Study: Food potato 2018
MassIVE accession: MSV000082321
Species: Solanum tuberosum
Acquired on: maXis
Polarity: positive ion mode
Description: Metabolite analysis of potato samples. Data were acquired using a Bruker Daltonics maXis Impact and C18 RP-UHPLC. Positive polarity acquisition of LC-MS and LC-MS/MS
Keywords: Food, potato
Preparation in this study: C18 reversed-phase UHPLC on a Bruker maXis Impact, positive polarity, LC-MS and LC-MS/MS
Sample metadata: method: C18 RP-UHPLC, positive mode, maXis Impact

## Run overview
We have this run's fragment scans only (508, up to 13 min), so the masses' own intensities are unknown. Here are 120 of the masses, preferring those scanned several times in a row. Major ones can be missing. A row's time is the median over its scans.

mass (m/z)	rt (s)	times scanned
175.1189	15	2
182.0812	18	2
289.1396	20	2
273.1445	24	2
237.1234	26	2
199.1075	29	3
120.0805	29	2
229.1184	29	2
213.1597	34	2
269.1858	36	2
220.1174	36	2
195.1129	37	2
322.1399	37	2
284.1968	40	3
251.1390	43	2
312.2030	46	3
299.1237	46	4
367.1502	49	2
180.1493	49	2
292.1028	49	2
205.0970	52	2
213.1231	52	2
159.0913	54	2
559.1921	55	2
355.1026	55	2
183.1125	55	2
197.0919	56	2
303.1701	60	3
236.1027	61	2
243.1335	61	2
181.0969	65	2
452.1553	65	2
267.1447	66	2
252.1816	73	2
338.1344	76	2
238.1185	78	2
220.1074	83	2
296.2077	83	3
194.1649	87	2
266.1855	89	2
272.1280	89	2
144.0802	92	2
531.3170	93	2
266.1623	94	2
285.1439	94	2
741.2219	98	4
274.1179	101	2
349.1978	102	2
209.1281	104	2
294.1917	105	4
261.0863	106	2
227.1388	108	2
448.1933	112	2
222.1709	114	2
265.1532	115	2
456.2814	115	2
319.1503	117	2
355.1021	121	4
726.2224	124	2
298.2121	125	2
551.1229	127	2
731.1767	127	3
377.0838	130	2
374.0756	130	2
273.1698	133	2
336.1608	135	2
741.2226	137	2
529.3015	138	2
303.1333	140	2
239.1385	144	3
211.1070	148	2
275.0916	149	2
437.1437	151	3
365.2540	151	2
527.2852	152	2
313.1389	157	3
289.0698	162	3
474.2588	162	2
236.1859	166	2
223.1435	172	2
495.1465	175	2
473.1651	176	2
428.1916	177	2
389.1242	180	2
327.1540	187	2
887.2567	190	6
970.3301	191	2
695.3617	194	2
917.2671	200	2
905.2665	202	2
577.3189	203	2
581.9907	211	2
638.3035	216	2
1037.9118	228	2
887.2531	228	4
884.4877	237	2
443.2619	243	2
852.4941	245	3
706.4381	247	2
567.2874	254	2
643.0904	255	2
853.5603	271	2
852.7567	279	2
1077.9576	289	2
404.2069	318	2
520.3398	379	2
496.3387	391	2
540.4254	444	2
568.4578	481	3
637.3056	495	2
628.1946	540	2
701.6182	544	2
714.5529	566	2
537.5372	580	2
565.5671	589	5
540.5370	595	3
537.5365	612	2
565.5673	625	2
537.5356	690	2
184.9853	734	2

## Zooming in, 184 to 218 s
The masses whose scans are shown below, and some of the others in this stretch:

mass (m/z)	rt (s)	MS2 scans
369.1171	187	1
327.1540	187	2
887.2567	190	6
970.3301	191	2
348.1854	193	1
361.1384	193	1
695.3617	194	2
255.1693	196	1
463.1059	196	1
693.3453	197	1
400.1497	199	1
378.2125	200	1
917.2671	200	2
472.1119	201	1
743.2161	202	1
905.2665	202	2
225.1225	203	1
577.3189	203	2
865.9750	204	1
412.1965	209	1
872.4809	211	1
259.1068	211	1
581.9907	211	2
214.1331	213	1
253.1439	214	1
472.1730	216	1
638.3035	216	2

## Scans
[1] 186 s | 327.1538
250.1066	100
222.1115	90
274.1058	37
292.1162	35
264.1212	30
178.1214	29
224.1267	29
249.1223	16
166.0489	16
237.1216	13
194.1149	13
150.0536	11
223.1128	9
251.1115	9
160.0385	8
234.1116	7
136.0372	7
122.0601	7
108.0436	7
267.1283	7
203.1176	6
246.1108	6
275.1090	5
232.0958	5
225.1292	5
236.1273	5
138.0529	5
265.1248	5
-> Tentative composition C15H23N2O6+.
Peak assignments:
- 292.1162: C15H18NO5+ loss of H2O + NH3
- 274.1058: C15H16NO4+ loss of 2 H2O + NH3
- 264.1212: C14H18NO4+ loss of CH5NO2
- 250.1066: C13H16NO4+ loss of C2H7NO2
- 249.1223: C13H17N2O3+ loss of C2H6O3
- 246.1108: C14H16NO3+
- 237.1216: C12H17N2O3+ loss of C3H6O3
- 236.1273: C13H18NO3+ loss of C2H5NO3
- 234.1116: C13H16NO3+ loss of C2H7NO3
- 232.0958: C13H14NO3+
- 224.1267: C12H18NO3+ loss of C3H5NO3
- 222.1115: C12H16NO3+ loss of C3H7NO3
- 203.1176: C12H15N2O+ loss of C3H8O5
- 178.1214: C11H16NO+ loss of C4H7NO5
- 166.0489: C8H8NO3+ loss of C7H15NO3
- 160.0385: C9H6NO2+
- 150.0536: C8H8NO2+ loss of C7H15NO4
- 122.0601: C7H8NO+
- 108.0436: C6H6NO+

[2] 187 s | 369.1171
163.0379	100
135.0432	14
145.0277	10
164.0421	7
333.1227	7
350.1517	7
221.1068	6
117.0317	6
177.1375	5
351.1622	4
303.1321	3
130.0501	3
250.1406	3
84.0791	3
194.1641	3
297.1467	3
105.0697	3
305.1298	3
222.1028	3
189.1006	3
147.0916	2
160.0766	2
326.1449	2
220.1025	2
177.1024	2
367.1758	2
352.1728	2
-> Tentatively 3-O-Feruloylquinic acid, COc1cc(C=CC(=O)OC2CC(O)(C(=O)O)CC(O)C2O)ccc1O (C17H20O9, [M+H]+). This scan alone may not settle the call.
Peak assignments:
- 163.0379: C9H7O3+
- 145.0277: C9H5O2+
- 135.0432: C8H7O2+
Structure candidates for C17H20O9 [M+H]+, most likely first:
- 62% 3-O-Feruloylquinic acid, COc1cc(C=CC(=O)OC2CC(O)(C(=O)O)CC(O)C2O)ccc1O
- 6% COc1ccc(C=CC(=O)OC2CC(O)(C(=O)O)CC(O)C2O)cc1O
- 3% 4-Feruloylquinic acid, COc1cc(C=CC(=O)OC2C(O)CC(O)(C(=O)O)CC2O)ccc1O
- 29% something else

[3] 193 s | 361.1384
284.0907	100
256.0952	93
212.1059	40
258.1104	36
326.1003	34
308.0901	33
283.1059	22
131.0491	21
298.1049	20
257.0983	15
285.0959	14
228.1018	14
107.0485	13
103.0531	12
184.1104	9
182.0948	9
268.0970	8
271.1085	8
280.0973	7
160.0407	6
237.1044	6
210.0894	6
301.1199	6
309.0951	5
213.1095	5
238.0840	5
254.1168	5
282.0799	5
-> Likely formula C18H20N2O6 ([M+H]+, ion C18H21N2O6+). This scan alone may not settle the call.
Peak assignments:
- 326.1003: C18H16NO5+ loss of H2O + NH3
- 308.0901: C18H14NO4+ loss of 2 H2O + NH3
- 298.1049: C17H16NO4+ loss of CH5NO2
- 284.0907: C16H14NO4+ loss of C2H7NO2
- 283.1059: C16H15N2O3+ loss of C2H6O3
- 280.0973: C17H14NO3+
- 268.0970: C16H14NO3+ loss of C2H7NO3
- 258.1104: C15H16NO3+ loss of C3H5NO3
- 256.0952: C15H14NO3+ loss of C3H7NO3
- 254.1168: C16H16NO2+ loss of C2H5NO4
- 228.1018: C14H14NO2+ loss of C4H7NO4
- 212.1059: C14H14NO+ loss of C4H7NO5
- 210.0894: C14H12NO+ loss of C4H9NO5
- 184.1104: C13H14N+ loss of C5H7NO6
- 182.0948: C13H12N+ loss of C5H9NO6
- 131.0491: C9H7O+
- 107.0485: C7H7O+
- 103.0531: C8H7+

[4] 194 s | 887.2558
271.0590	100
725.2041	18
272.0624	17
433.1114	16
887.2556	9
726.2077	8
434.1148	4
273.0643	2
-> Likely formula C42H47O21 ([M]+, ion C42H47O21+).
Peak assignments:
- 887.2556: C42H47O21+ (precursor)
- 725.2041: C36H37O16+ loss of C6H10O5
- 433.1114: C21H21O10+
- 271.0590: C15H11O5+
Structure candidates for C42H47O21 [M]+, most likely first:
- 46% Pelargonidin 3-(4'''-p-coumarylrutinoside)-5-glucoside, CC1OC(OCC2OC(Oc3cc4c(OC5OC(CO)C(O)C(O)C5O)cc(O)cc4[o+]c3-c3ccc(O)cc3)C(O)C(O)C2O)C(O)C(O)C1OC(=O)C=Cc1ccc(O)cc1
- 54% something else

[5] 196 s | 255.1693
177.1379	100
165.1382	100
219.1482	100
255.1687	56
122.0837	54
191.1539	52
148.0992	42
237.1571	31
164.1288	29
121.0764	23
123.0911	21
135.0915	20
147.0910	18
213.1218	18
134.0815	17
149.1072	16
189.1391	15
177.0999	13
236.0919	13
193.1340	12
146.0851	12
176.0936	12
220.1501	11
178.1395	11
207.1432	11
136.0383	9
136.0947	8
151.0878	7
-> Likely formula C13H22N2O3 ([M+H]+, ion C13H23N2O3+).
Peak assignments:
- 255.1687: C13H23N2O3+ (precursor)
- 219.1482: C13H19N2O+ loss of 2 H2O
- 213.1218: C10H17N2O3+ loss of C3H6
- 191.1539: C12H19N2+ loss of CH2O2 + H2O
- 177.1379: C11H17N2+ loss of C2H6O3
- 176.0936: C10H12N2O+•
- 165.1382: C10H17N2+ loss of C3H6O3
- 149.1072: C9H13N2+ loss of C4H10O3
- 148.0992: C9H12N2+•
- 136.0383: C7H6NO2+
- 135.0915: C8H11N2+ loss of C5H12O3
- 134.0815: C5H12NO3+ loss of C8H11N
- 123.0911: C7H11N2+ loss of C6H12O3
- 122.0837: C7H10N2+•
- 121.0764: C7H9N2+ loss of C6H14O3

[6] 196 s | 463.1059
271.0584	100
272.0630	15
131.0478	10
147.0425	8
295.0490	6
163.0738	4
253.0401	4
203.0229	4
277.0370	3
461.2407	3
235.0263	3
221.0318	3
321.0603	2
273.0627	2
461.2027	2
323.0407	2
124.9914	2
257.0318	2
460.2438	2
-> Ranked ion formulas (unconfirmed): C23H19N4O5S+ 0.08.

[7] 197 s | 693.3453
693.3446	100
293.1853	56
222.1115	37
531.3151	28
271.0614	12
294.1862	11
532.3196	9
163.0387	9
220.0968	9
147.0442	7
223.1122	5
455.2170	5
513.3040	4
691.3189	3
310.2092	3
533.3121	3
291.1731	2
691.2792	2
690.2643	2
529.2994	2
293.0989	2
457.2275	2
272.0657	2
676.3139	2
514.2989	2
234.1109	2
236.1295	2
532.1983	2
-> Likely O=C(C=Cc1ccc(O)c(O)c1)NCCCN(CCCCNCCCNC(=O)CCc1ccc(O)c(O)c1)C(=O)CCc1ccc(O)c(O)c1 (C37H48N4O9, [M+H]+).
Peak assignments:
- 693.3446: C37H49N4O9+ (precursor)
- 531.3151: C28H43N4O6+ loss of C9H6O3
- 455.2170: C25H31N2O6+
- 293.1853: C16H25N2O3+ from *CCCCNCCCNC(=O)CCc1ccc(O)c(O)c1
- 291.1731: C21H23O+
- 222.1115: C12H16NO3+
- 220.0968: C12H14NO3+
- 163.0387: C9H7O3+ caffeoyl acylium
- 147.0442: C9H7O2+ coumaroyl acylium
Structure candidates for C37H48N4O9 [M+H]+, most likely first:
- 73% O=C(C=Cc1ccc(O)c(O)c1)NCCCN(CCCCNCCCNC(=O)CCc1ccc(O)c(O)c1)C(=O)CCc1ccc(O)c(O)c1
- 27% something else

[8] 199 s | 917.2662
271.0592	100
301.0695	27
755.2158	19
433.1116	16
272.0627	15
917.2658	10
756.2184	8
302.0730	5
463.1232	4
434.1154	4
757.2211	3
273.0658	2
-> Likely formula C43H49O22 ([M]+, ion C43H49O22+).
Peak assignments:
- 917.2658: C43H49O22+ (precursor)
- 755.2158: C37H39O17+ loss of C6H10O5
- 433.1116: C21H21O10+
- 301.0695: C16H13O6+
- 271.0592: C15H11O5+
Structure candidates for C43H49O22 [M]+, most likely first:
- 27% Pelargonidin 3-(4'''-feruloylrutinoside)-5-glucoside, COc1cc(C=CC(=O)OC2C(C)OC(OCC3OC(Oc4cc5c(OC6OC(CO)C(O)C(O)C6O)cc(O)cc5[o+]c4-c4ccc(O)cc4)C(O)C(O)C3O)C(O)C2O)ccc1O
- 73% something else

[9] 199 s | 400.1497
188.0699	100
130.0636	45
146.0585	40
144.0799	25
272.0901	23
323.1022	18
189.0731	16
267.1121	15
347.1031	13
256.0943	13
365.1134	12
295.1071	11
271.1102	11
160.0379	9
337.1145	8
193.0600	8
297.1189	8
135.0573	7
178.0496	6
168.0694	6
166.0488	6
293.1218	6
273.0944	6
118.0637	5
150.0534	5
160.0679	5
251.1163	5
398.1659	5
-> Likely formula C20H21N3O6 ([M+H]+, ion C20H22N3O6+). Likely class: Carboxylic acids and derivatives.
Peak assignments:
- 365.1134: C20H17N2O5+ loss of H2O + NH3
- 347.1031: C20H15N2O4+ loss of 2 H2O + NH3
- 323.1022: C18H15N2O4+ loss of C2H7NO2
- 295.1071: C17H15N2O3+ loss of C3H7NO3
- 272.0901: C15H14NO4+ loss of C5H8N2O2
- 271.1102: C18H13N3+•
- 267.1121: C16H15N2O2+ loss of C4H7NO4
- 256.0943: C12H16O6+•
- 251.1163: C16H15N2O+ loss of C4H7NO5
- 193.0600: C9H9N2O3+
- 188.0699: C11H10NO2+
- 178.0496: C9H8NO3+
- 166.0488: C8H8NO3+
- 160.0379: C9H6NO2+
- 150.0534: C8H8NO2+
- 144.0799: C10H10N+
- 118.0637: C8H8N+

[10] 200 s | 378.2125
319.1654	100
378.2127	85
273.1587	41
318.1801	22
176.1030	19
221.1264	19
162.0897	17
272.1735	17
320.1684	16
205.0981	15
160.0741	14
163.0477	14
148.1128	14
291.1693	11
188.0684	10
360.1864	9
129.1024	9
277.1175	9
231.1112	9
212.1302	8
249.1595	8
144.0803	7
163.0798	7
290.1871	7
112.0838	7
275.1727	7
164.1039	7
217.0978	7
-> Likely formula C18H27N5O4 ([M+H]+, ion C18H28N5O4+). Likely class: Carboxylic acids and derivatives.
Peak assignments:
- 378.2127: C18H28N5O4+ (precursor)
- 319.1654: C17H23N2O4+ loss of CH5N3
- 318.1801: C17H24N3O3+ loss of CH4N2O
- 291.1693: C16H23N2O3+ loss of C2H5N3O
- 277.1175: C14H17N2O4+ loss of C4H11N3
- 273.1587: C16H21N2O2+ loss of C2H7N3O2
- 272.1735: C16H22N3O+ loss of C2H6N2O3
- 249.1595: C14H21N2O2+ loss of C4H7N3O2
- 231.1112: C13H15N2O2+ loss of C5H13N3O2
- 221.1264: C10H15N5O+•
- 188.0684: C9H8N4O+•
- 176.1030: C6H14N3O3+
- 163.0477: C6H5N5O+•
- 162.0897: C8H10N4+•
- 144.0803: C10H10N+
- 129.1024: C6H13N2O+

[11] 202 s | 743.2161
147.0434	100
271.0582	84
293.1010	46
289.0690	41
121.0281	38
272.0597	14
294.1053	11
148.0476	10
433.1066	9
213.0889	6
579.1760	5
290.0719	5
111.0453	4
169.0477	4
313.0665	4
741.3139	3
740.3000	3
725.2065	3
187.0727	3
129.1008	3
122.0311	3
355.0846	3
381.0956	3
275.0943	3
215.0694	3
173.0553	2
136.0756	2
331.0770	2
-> Likely formula C36H38O17 ([M+H]+, ion C36H39O17+).
Peak assignments:
- 293.1010: C15H17O6+
- 289.0690: C15H13O6+
- 271.0582: C15H11O5+
- 147.0434: C9H7O2+
- 121.0281: C7H5O2+

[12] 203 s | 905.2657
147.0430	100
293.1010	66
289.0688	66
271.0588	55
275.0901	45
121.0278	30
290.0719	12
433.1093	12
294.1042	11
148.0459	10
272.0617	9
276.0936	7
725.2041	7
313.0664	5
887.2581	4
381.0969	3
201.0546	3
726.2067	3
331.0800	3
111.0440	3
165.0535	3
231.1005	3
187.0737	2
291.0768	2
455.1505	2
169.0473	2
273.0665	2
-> Likely formula C42H48O22 ([M+H]+, ion C42H49O22+). This scan alone may not settle the call.
Peak assignments:
- 887.2581: C42H47O21+ loss of H2O
- 725.2041: C36H37O16+ loss of C6H12O6
- 433.1093: C21H21O10+
- 293.1010: C15H17O6+
- 289.0688: C15H13O6+
- 275.0901: C15H15O5+
- 271.0588: C15H11O5+
- 147.0430: C9H7O2+
- 121.0278: C7H5O2+
Structure candidates for C42H48O22 [M+H]+, most likely first:
- 10% CC1OC(OCC2OC(OC3=C(c4ccc(O)c(O)c4)OC4=CC(O)C=C(OC5OC(CO)C(O)C(O)C5O)C4=C3)C(O)C(O)C2O)C(O)C(O)C1OC(=O)C=Cc1ccc(O)cc1 (in silico)
- 90% something else

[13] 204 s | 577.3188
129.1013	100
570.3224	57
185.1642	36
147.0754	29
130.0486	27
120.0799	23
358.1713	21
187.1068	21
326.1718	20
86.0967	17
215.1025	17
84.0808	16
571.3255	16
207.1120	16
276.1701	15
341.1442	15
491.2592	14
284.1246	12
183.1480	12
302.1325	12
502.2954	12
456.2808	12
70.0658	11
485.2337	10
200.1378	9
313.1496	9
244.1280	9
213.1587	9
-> Fragments with one fitting formula: 147.0754 C5H11N2O3+, 130.0486 C5H8NO3+, 120.0799 C8H10N+, 86.0967 C5H12N+, 84.0808 C5H10N+.

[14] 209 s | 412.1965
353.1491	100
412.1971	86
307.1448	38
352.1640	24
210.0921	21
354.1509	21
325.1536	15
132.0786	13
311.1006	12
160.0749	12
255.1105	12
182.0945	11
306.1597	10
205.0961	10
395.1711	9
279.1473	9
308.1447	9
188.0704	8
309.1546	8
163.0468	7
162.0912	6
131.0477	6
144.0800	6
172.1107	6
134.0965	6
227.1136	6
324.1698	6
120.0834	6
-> Likely formula C21H25N5O4 ([M+H]+, ion C21H26N5O4+). Likely class: Carboxylic acids and derivatives.
Peak assignments:
- 412.1971: C21H26N5O4+ (precursor)
- 395.1711: C21H23N4O4+ loss of NH3
- 353.1491: C20H21N2O4+ loss of CH5N3
- 352.1640: C20H22N3O3+ loss of CH4N2O
- 325.1536: C19H21N2O3+ loss of C2H5N3O
- 324.1698: C19H22N3O2+ loss of C2H4N2O2
- 311.1006: C17H15N2O4+ loss of C4H11N3
- 309.1546: C14H21N4O4+ loss of C7H5N
- 306.1597: C19H20N3O+ loss of C2H6N2O3
- 279.1473: C18H19N2O+ loss of C3H7N3O3
- 227.1136: C9H15N4O3+ loss of C12H11NO
- 205.0961: C11H13N2O2+
- 188.0704: C11H10NO2+
- 172.1107: C12H14N+
- 162.0912: C10H12NO+
- 160.0749: C10H10NO+
- 144.0800: C10H10N+
- 134.0965: C9H12N+
- 131.0477: C9H7O+

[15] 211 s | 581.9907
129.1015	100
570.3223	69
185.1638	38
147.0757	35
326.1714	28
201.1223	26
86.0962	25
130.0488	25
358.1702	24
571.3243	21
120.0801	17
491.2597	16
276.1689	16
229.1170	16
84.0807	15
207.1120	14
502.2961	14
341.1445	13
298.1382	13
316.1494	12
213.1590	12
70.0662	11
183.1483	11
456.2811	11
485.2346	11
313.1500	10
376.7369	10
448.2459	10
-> Fragments with one fitting formula: 147.0757 C5H11N2O3+, 130.0488 C5H8NO3+, 120.0801 C8H10N+, 86.0962 C5H12N+, 84.0807 C5H10N+.

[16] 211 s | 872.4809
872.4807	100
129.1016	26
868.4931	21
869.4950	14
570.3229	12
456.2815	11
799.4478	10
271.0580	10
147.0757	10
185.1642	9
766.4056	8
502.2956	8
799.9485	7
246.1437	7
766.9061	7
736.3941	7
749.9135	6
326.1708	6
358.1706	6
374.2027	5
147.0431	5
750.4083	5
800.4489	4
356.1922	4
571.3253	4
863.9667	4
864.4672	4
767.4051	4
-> Fragments with one fitting formula: 147.0757 C5H11N2O3+.

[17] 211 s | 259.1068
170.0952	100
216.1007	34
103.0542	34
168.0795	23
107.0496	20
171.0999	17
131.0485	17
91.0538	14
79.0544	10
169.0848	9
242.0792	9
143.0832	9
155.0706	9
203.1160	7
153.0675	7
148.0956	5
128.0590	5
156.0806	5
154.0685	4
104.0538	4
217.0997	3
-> Likely formula C14H14N2O3 ([M+H]+, ion C14H15N2O3+).
Peak assignments:
- 242.0792: C14H12NO3+ loss of NH3
- 216.1007: C13H14NO2+ loss of HNCO
- 170.0952: C12H12N+ loss of C2H3NO3
- 168.0795: C12H10N+ loss of C2H5NO3
- 156.0806: C11H10N+ loss of C3H5NO3
- 155.0706: C8H11O3+ loss of C6H4N2
- 131.0485: C9H7O+ loss of C5H8N2O2
- 107.0496: C7H7O+ loss of C7H8N2O2
- 103.0542: C8H7+ loss of C6H8N2O3
- 91.0538: C7H7+ loss of C7H8N2O3
- 79.0544: C6H7+ loss of C8H8N2O3
Structure candidates for C14H14N2O3 [M+H]+, most likely first:
- 9% NC(=O)c1cccn1C(Cc1ccccc1)C(=O)O (in silico)
- 8% NC(=O)c1ccn(C(Cc2ccccc2)C(=O)O)c1 (in silico)
- 83% something else

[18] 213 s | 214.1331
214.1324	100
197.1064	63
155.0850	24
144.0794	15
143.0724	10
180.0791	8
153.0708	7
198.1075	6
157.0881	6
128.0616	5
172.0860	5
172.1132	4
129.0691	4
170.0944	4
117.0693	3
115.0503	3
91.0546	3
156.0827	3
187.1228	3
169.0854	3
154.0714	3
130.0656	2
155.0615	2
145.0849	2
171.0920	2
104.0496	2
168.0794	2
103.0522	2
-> Likely formula C13H15N3 ([M+H]+, ion C13H16N3+).
Peak assignments:
- 214.1324: C13H16N3+ (precursor)
- 197.1064: C13H13N2+ loss of NH3
- 187.1228: C12H15N2+ loss of HCN
- 172.0860: C10H10N3+ loss of C3H6
- 155.0850: C12H11+ loss of CH5N3
- 144.0794: C10H10N+ loss of C3H6N2
- 143.0724: C10H9N+•
- 129.0691: C10H9+ loss of C3H7N3
- 117.0693: C9H9+ loss of C4H7N3
- 91.0546: C7H7+ loss of C6H9N3

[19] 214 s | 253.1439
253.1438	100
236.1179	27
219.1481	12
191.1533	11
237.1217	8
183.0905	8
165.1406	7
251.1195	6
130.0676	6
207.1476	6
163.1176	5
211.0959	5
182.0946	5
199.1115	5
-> The ion is C15H17N4+. This scan alone may not settle the call.

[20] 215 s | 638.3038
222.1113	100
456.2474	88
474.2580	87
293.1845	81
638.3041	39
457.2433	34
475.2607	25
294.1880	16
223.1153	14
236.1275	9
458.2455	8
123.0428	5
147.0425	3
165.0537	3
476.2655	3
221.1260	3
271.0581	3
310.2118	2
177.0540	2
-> Tentatively O=C(CCc1ccc(O)c(O)c1)NCCCCN(CCCNC(=O)CCc1ccc(O)c(O)c1)C(=O)CCc1ccc(O)c(O)c1 (C34H43N3O9, [M+H]+).
Peak assignments:
- 638.3041: C34H44N3O9+ (precursor)
- 474.2580: C25H36N3O6+ loss of C9H8O3
- 457.2433: C23H37O9+ loss of C11H7N3
- 456.2474: C25H34N3O5+ loss of C9H10O4
- 293.1845: C16H25N2O3+
- 236.1275: C13H18NO3+
- 222.1113: C12H16NO3+
- 123.0428: C7H7O2+
Structure candidates for C34H43N3O9 [M+H]+, most likely first:
- 59% O=C(CCc1ccc(O)c(O)c1)NCCCCN(CCCNC(=O)CCc1ccc(O)c(O)c1)C(=O)CCc1ccc(O)c(O)c1
- 41% something else

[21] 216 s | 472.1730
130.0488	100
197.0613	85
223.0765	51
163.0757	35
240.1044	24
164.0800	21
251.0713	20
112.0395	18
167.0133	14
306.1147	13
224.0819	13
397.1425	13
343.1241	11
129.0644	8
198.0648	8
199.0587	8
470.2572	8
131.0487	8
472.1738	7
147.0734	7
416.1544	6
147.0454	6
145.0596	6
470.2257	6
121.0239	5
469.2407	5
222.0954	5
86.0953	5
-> [M+H]+ of C20H29N3O8S; a weak lead is CC(C)(C)c1cc(O)c(SCC(NC(=O)CCC(N)C(=O)O)C(=O)NCC(=O)O)cc1O or something close to it.
Peak assignments:
- 472.1738: C20H30N3O8S+ (precursor)
- 397.1425: C18H25N2O6S+ loss of C2H5NO2
- 306.1147: C16H20NO3S+ loss of C4H10N2O5
- 240.1044: C12H18NO2S+
- 223.0765: C10H13N3OS+•
- 222.0954: C8H16NO6+
- 199.0587: C9H11O5+
- 167.0133: C6H5N3OS+•
- 163.0757: C10H11O2+
- 145.0596: C5H9N2O3+
- 131.0487: C9H7O+
- 130.0488: C5H8NO3+
- 129.0644: C5H9N2O2+
- 121.0239: C2H5N2O4+
- 112.0395: C5H6NO2+
- 86.0953: C5H12N+
Structure candidates for C20H29N3O8S [M+H]+, most likely first:
- 12% CC(C)(C)c1cc(O)c(SCC(NC(=O)CCC(N)C(=O)O)C(=O)NCC(=O)O)cc1O
- 88% something else

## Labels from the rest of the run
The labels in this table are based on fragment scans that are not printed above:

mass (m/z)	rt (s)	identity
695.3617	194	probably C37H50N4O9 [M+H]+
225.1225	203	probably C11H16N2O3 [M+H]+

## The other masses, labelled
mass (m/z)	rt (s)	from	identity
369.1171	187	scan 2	tentatively 3-O-Feruloylquinic acid, C17H20O9 [M+H]+
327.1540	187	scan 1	tentatively C15H23N2O6+
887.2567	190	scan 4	probably C42H47O21 [M]+
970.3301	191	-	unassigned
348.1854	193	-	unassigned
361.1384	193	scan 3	probably C18H20N2O6 [M+H]+
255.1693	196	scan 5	probably C13H22N2O3 [M+H]+
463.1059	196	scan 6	unassigned
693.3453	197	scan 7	likely O=C(C=Cc1ccc(O)c(O)c1)NCCCN(CCCCNCCCNC(=O)CCc1ccc(O)c(O)c1)C(=O)CCc1ccc(O)c(O)c1, C37H48N4O9 [M+H]+
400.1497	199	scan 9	probably C20H21N3O6 [M+H]+
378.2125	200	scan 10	probably C18H27N5O4 [M+H]+
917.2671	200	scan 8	probably C43H49O22 [M]+
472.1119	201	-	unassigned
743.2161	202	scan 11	probably C36H38O17 [M+H]+
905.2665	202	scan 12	probably C42H48O22 [M+H]+
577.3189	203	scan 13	unassigned
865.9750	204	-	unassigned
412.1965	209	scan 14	probably C21H25N5O4 [M+H]+
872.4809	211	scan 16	unassigned
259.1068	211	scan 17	probably C14H14N2O3 [M+H]+
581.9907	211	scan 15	unassigned
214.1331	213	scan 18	probably C13H15N3 [M+H]+
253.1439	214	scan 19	probably C15H17N4+
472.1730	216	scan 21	tentatively CC(C)(C)c1cc(O)c(SCC(NC(=O)CCC(N)C(=O)O)C(=O)NCC(=O)O)cc1O or an isomer, C20H29N3O8S [M+H]+
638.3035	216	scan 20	tentatively O=C(CCc1ccc(O)c(O)c1)NCCCCN(CCCNC(=O)CCc1ccc(O)c(O)c1)C(=O)CCc1ccc(O)c(O)c1, C34H43N3O9 [M+H]+